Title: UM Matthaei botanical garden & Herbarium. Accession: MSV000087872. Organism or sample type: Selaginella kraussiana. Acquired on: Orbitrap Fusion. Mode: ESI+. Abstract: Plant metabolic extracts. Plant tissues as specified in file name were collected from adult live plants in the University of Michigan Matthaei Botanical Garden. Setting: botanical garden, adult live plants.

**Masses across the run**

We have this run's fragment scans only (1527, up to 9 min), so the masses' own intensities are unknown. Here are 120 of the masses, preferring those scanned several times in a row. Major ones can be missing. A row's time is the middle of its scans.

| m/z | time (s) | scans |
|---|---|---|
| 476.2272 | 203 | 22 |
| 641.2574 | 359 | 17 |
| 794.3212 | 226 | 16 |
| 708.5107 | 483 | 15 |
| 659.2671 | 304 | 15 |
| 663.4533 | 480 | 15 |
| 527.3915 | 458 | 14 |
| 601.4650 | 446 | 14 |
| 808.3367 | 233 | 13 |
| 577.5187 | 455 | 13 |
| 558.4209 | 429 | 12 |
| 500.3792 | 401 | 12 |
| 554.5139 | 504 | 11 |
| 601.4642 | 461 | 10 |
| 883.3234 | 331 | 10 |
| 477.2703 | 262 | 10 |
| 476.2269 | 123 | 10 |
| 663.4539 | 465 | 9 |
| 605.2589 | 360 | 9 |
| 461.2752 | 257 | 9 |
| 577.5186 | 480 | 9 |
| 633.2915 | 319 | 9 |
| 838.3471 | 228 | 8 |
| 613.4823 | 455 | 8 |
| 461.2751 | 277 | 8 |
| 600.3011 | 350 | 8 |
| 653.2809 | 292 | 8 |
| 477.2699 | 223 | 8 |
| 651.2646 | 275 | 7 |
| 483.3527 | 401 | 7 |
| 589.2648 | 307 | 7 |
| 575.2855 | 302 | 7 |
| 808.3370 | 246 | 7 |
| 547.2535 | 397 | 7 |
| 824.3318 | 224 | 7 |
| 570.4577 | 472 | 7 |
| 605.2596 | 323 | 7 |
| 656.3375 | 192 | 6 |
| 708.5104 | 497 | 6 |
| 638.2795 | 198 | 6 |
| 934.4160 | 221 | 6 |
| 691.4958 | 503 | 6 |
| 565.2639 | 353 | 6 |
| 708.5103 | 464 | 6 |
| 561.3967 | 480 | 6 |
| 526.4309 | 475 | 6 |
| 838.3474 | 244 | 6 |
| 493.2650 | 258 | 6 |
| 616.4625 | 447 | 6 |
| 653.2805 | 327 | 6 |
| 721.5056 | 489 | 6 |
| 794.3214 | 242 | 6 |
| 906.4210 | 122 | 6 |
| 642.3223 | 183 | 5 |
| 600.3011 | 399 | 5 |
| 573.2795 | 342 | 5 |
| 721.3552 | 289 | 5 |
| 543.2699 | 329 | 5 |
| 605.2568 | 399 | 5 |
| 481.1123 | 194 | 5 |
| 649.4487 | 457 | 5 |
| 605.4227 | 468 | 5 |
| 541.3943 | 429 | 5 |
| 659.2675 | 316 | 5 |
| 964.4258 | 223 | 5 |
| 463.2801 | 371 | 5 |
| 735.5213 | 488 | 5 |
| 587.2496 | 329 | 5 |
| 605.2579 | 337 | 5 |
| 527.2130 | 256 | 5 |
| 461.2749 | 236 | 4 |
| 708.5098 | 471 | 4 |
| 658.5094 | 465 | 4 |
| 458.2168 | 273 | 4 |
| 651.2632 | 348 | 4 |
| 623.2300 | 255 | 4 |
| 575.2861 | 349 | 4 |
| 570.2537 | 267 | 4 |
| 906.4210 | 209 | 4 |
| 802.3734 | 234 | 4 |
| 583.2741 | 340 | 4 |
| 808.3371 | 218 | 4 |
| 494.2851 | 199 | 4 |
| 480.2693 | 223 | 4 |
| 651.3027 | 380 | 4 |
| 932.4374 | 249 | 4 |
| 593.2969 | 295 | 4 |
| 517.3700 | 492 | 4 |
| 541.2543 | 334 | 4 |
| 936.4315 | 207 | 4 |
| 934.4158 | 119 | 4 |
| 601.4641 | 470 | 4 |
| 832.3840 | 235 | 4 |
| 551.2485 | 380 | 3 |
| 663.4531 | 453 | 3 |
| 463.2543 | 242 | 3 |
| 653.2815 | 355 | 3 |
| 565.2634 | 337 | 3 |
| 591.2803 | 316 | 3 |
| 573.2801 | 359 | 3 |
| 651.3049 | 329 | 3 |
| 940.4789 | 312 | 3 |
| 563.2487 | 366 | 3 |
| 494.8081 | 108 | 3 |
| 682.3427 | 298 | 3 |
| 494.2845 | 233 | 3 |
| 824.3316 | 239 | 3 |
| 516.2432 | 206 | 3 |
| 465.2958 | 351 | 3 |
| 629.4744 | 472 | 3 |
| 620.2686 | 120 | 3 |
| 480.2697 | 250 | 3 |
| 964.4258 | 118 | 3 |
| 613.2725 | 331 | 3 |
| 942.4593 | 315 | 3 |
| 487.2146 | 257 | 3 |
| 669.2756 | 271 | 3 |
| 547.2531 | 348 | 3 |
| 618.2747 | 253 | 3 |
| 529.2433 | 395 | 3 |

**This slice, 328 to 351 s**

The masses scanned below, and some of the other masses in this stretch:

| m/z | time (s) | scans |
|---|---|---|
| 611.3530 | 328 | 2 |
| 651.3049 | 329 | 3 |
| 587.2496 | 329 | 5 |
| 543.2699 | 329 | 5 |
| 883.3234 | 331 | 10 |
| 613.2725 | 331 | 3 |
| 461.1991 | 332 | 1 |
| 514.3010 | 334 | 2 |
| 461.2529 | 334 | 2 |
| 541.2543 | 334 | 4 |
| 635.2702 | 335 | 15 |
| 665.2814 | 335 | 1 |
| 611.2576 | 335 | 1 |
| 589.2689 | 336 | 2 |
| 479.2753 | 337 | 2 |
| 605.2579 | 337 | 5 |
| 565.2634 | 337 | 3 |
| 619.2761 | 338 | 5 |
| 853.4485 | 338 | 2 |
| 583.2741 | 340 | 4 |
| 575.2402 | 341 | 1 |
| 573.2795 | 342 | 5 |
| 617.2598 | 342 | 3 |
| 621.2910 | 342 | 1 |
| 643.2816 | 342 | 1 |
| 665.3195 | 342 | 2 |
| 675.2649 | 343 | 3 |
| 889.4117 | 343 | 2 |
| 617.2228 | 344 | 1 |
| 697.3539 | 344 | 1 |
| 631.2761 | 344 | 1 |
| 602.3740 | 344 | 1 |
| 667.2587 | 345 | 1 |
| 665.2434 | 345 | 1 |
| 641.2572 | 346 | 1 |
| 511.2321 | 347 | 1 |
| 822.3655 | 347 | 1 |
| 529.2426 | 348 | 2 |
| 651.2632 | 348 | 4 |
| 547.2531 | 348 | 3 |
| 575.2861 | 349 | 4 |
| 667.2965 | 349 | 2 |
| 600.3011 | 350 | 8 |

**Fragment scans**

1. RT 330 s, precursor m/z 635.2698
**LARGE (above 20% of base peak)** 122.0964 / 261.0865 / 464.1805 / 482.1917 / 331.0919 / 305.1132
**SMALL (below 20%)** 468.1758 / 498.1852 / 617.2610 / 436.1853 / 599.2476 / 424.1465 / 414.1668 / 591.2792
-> Mass differences fit H2O to 617.2610, 2 H2O to 599.2476, CO2 to 591.2792. Best ion formula, uncertain: C33H39N4O9+. A better scan would help confirm this. Confidence 0.75.

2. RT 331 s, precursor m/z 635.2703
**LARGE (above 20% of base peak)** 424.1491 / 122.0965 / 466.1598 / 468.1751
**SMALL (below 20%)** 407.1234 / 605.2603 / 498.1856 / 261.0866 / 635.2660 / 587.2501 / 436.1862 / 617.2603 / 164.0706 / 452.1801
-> Mass differences fit CH2O to 605.2603. Best ion formula, uncertain: C33H39N4O9+. A better scan would help confirm this. Confidence 0.74.

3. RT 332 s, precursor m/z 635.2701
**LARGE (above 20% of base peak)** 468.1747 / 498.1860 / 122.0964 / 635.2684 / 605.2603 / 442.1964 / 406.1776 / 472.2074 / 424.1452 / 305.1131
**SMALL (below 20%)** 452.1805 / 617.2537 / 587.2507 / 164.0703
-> Mass differences fit CH2O to 605.2603. Best ion formula, uncertain: C33H39N4O9+. A better scan would help confirm this. Confidence 0.77.

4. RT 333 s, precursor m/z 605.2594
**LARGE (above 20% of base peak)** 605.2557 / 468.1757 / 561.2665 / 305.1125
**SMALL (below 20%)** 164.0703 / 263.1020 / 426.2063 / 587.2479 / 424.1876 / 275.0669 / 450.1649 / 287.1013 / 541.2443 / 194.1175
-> Mass differences fit H2O to 587.2479, CH2O2 + H2O to 541.2443. Best ion formula, uncertain: C29H42NaO12+. A better scan would help confirm this.

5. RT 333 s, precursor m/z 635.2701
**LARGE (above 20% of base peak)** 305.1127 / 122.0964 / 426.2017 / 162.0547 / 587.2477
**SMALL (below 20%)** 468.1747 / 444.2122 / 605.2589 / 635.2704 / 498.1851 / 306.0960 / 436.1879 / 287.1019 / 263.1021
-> Mass differences fit CH2O to 605.2589. Best ion formula, uncertain: C33H39N4O9+. A better scan would help confirm this. Confidence 0.77.

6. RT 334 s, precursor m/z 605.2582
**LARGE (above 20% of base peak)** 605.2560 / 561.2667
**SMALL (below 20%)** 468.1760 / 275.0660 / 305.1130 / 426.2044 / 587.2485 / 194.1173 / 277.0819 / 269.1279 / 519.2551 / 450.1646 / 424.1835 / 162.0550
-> Mass differences fit H2O to 587.2485. Best ion formula, uncertain: C29H42NaO12+. A better scan would help confirm this. Confidence 0.80.

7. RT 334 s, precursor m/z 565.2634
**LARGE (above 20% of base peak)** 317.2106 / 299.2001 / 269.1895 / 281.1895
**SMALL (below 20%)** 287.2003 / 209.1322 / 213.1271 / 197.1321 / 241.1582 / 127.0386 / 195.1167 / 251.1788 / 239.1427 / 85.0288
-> C29H41O11+; most likely C29H40O11 as [M+H]+. No structure assigned. Confidence 0.82.

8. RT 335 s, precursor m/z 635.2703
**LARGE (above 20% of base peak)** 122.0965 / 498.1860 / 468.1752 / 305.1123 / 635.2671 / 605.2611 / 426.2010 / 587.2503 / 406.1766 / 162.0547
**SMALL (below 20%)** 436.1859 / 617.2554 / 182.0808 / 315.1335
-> Mass differences fit CH2O to 605.2611. Small ions: 122.0965 C8H12N+.

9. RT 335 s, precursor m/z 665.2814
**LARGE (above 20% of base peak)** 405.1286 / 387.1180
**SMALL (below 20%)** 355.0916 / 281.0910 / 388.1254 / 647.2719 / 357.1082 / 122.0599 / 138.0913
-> Best ion formula, uncertain: C31H46NaO14+. A better scan would help confirm this. Some main peaks are unassigned, so the spectrum may be mixed.

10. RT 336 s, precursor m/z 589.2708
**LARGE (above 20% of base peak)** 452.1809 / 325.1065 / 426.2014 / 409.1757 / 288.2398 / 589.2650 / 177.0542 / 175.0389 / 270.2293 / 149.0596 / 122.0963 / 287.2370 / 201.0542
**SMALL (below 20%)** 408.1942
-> Small ions: 122.0963 C8H12N+.

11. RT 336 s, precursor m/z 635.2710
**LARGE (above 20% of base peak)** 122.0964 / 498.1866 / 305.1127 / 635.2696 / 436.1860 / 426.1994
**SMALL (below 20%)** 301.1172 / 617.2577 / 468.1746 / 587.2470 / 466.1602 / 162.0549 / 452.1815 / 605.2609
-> Mass differences fit CH2O to 605.2609. Best ion formula, uncertain: C33H39N4O9+. Confidence 0.79.

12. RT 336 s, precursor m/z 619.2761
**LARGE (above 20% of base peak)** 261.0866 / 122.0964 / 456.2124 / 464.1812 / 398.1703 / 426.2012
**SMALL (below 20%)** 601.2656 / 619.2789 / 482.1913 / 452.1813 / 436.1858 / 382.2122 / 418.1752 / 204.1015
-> Mass differences fit H2O to 601.2656. Best ion formula, uncertain: C33H39N4O8+. A better scan would help confirm this. Confidence 0.73.

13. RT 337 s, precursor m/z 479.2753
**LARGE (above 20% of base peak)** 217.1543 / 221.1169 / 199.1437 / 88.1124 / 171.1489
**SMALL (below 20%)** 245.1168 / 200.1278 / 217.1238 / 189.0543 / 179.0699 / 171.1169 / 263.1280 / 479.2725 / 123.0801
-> Best ion formula, uncertain: C25H39N2O7+. Confidence 0.81.

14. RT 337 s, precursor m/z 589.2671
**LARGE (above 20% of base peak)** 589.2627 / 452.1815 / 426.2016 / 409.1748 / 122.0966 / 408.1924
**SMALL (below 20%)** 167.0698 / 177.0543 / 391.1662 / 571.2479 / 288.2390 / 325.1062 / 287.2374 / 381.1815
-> Best ion formula, uncertain: C32H37N4O7+. A better scan would help confirm this. Confidence 0.71.
Candidates for C32H36N4O7 [M+H]+, with the chance of each: CCOC(=O)C1=C(C)NC(C)=C(C(=O)OCCN2CCN(C(=O)C=Cc3ccccc3)CC2)C1c1cccc([N+](=O)[O-])c1 (8%); CCOC(=O)C1=C(C)NC(C)=C(C(=O)OCCCCCCOc2cc(-c3ccccc3)[nH]n2)C1c1ccccc1[N+](=O)[O-] (5%); CCOC(=O)C1=C(C)NC(C)=C(C(=O)OCCCCCCOc2cc(-c3ccccc3)[nH]n2)C1c1cccc([N+](=O)[O-])c1 (4%); none of these (83%)

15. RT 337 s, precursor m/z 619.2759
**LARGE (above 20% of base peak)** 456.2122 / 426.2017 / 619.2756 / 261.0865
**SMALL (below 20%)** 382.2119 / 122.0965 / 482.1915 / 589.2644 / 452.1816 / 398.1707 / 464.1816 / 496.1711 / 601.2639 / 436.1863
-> C33H39N4O8+; most likely C33H38N4O8 as [M+H]+. No structure assigned. A better scan would help confirm this. Confidence 0.72.

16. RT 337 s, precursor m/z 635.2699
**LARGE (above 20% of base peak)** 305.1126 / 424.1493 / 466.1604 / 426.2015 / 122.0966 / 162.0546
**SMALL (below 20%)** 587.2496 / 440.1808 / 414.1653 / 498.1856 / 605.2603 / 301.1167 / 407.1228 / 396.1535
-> Mass differences fit CH2O to 605.2603. Best ion formula, uncertain: C33H39N4O9+. A better scan would help confirm this. Confidence 0.77.

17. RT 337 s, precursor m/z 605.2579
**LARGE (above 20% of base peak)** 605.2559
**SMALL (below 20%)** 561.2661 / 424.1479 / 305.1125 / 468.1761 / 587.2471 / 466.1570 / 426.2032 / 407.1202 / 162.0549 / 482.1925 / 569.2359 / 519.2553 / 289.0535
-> Mass differences fit H2O to 587.2471, 2 H2O to 569.2359. Best ion formula, uncertain: C29H42NaO12+. A better scan would help confirm this. Confidence 0.69.

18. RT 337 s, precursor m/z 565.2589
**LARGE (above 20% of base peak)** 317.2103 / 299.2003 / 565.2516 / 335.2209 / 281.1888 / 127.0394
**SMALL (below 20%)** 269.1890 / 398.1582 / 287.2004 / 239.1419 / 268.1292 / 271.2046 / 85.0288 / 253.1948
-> Small ions: 127.0394 C6H7O3+, 85.0288 C4H5O2+.

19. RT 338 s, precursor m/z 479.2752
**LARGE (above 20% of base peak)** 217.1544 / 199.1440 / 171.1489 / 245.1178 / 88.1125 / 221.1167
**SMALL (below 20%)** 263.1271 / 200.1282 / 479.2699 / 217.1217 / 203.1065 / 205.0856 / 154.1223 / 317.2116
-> Best ion formula, uncertain: C25H39N2O7+. Confidence 0.81.

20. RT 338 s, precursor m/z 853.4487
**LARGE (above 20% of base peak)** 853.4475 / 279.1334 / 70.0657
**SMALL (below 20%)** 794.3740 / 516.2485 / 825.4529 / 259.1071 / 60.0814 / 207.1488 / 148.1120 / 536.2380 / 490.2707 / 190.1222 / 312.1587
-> Mass differences fit CO to 825.4529, C3H9N to 794.3740. Small ions: 148.1120 C10H14N+, 70.0657 C4H8N+, 60.0814 C3H10N+. Often a marker: 70.0657 (proline immonium); isomers are possible.

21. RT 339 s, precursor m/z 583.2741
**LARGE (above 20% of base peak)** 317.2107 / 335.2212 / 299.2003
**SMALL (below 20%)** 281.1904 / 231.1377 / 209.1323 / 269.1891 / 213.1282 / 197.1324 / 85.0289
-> Best ion formula, uncertain: C29H43O12+. Confidence 0.66.

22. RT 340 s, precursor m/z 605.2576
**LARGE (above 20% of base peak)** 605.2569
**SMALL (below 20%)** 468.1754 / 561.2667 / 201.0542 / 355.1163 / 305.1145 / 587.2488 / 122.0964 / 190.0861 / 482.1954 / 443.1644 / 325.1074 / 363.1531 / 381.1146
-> Mass differences fit H2O to 587.2488, CO2 to 561.2667. C29H42NaO12+; most likely C29H42O12 as [M+Na]+. No structure assigned. A better scan would help confirm this. Confidence 0.83.

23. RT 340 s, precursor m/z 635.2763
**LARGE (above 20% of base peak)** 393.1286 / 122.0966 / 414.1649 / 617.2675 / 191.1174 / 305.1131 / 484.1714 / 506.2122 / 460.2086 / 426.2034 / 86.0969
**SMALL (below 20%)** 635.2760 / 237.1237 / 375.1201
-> Mass differences fit H2O to 617.2675. Small ions: 122.0966 C8H12N+, 86.0969 C5H12N+. Often a marker: 86.0969 (leucine or isoleucine immonium); isomers are possible. Candidate ion formulas, none certain: C33H44N2NaO7S+, score 0.14; C35H43N2O7S+, score 0.09.

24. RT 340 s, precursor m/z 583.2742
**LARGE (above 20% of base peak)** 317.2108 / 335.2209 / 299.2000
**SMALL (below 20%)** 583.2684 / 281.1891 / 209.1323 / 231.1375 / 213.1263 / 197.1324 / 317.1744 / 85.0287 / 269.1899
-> Comes out with scan 22, and the two masses fit one molecule, C29H42O12, as [M+Na]+ there and [M+H]+ here. So this ion is probably C29H43O12+.

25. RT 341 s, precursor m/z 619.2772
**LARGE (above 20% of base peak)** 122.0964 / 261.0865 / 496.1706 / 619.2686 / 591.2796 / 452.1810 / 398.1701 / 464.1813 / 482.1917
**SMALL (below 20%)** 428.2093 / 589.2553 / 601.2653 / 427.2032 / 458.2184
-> Mass differences fit H2O to 601.2653. C33H39N4O8+; most likely C33H38N4O8 as [M+H]+. No structure assigned. Confidence 0.72.

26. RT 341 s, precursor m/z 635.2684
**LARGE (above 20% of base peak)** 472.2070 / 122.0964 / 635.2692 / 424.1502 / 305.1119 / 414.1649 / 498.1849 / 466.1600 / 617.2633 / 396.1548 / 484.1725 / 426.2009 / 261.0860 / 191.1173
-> Best ion formula, uncertain: C33H39N4O9+. A better scan would help confirm this. Confidence 0.77.

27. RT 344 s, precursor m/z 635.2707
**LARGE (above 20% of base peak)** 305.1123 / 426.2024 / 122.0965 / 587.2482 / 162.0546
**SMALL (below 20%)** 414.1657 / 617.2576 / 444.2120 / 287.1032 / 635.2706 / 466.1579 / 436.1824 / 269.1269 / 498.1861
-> Best ion formula, uncertain: C33H39N4O9+. A better scan would help confirm this. Confidence 0.76.

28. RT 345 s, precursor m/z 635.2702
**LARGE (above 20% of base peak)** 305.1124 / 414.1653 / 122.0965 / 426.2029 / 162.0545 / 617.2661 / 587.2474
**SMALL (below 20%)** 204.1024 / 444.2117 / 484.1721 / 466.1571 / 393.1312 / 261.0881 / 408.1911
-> Best ion formula, uncertain: C33H39N4O9+. A better scan would help confirm this. Confidence 0.76.

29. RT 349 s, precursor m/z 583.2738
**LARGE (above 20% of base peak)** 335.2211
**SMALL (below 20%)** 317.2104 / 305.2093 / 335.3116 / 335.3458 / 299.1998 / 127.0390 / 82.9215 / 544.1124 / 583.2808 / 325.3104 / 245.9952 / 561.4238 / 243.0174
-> Elutes with scan 22, and together they fit one molecule, C29H42O12, as [M+Na]+ there and [M+H]+ here. So this ion is probably C29H43O12+.

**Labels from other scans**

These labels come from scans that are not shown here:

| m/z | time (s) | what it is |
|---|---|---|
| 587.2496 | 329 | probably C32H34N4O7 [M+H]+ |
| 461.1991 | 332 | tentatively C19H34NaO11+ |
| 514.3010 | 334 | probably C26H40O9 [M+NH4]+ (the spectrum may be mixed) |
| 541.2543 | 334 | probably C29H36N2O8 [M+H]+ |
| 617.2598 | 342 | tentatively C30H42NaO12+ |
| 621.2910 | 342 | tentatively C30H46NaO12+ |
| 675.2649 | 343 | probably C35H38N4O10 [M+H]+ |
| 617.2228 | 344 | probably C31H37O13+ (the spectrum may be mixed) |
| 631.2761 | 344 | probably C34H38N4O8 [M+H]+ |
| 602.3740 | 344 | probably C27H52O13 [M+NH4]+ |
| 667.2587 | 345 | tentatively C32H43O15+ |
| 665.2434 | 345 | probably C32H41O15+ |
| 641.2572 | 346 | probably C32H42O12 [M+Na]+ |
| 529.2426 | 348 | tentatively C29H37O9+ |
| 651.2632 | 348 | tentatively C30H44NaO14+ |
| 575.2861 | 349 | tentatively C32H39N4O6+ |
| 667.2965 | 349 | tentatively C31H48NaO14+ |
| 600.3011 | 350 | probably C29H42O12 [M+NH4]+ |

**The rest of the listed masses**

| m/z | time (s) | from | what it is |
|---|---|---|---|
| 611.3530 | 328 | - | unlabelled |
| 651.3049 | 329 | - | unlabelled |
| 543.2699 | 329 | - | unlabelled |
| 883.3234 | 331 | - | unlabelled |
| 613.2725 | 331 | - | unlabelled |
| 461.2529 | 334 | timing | probably [M+H-2H2O]+ of the molecule that gives 514.3010 (C26H40O9) |
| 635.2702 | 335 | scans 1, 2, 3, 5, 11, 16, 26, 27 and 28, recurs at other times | tentatively C33H39N4O9+ (perhaps background, or a peak's tail) |
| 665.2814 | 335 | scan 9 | tentatively C31H46NaO14+ (the spectrum may be mixed) |
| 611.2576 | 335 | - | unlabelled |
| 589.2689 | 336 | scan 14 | tentatively C32H37N4O7+ |
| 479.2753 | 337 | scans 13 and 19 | tentatively C25H39N2O7+ |
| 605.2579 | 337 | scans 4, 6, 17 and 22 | probably C29H42O12 [M+Na]+ |
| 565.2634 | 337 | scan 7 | probably C29H40O11 [M+H]+ |
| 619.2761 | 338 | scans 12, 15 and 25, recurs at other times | probably C33H38N4O8 [M+H]+ (perhaps background, or a peak's tail) |
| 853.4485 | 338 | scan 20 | unlabelled |
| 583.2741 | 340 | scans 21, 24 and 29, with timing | probably [M+H]+ of the molecule that gives 605.2579 (C29H42O12) |
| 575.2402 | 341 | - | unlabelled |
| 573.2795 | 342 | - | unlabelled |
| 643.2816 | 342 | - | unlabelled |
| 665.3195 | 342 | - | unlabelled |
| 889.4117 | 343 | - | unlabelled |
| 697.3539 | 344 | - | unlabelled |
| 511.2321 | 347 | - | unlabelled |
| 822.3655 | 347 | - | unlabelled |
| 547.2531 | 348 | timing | probably [M+H-2H2O]+ of the molecule that gives 600.3011 (C29H42O12) |

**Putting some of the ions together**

- At 334 s, 2 masses probably come from one molecule, C26H40O9: 514.3010 [M+NH4]+ and 461.2529 [M+H-2H2O]+.
- At 337 s, 2 masses probably come from one molecule, C29H42O12: 605.2579 [M+Na]+ and 583.2741 [M+H]+.
- At 350 s, 2 masses probably come from one molecule, C29H42O12: 600.3011 [M+NH4]+ and 547.2531 [M+H-2H2O]+.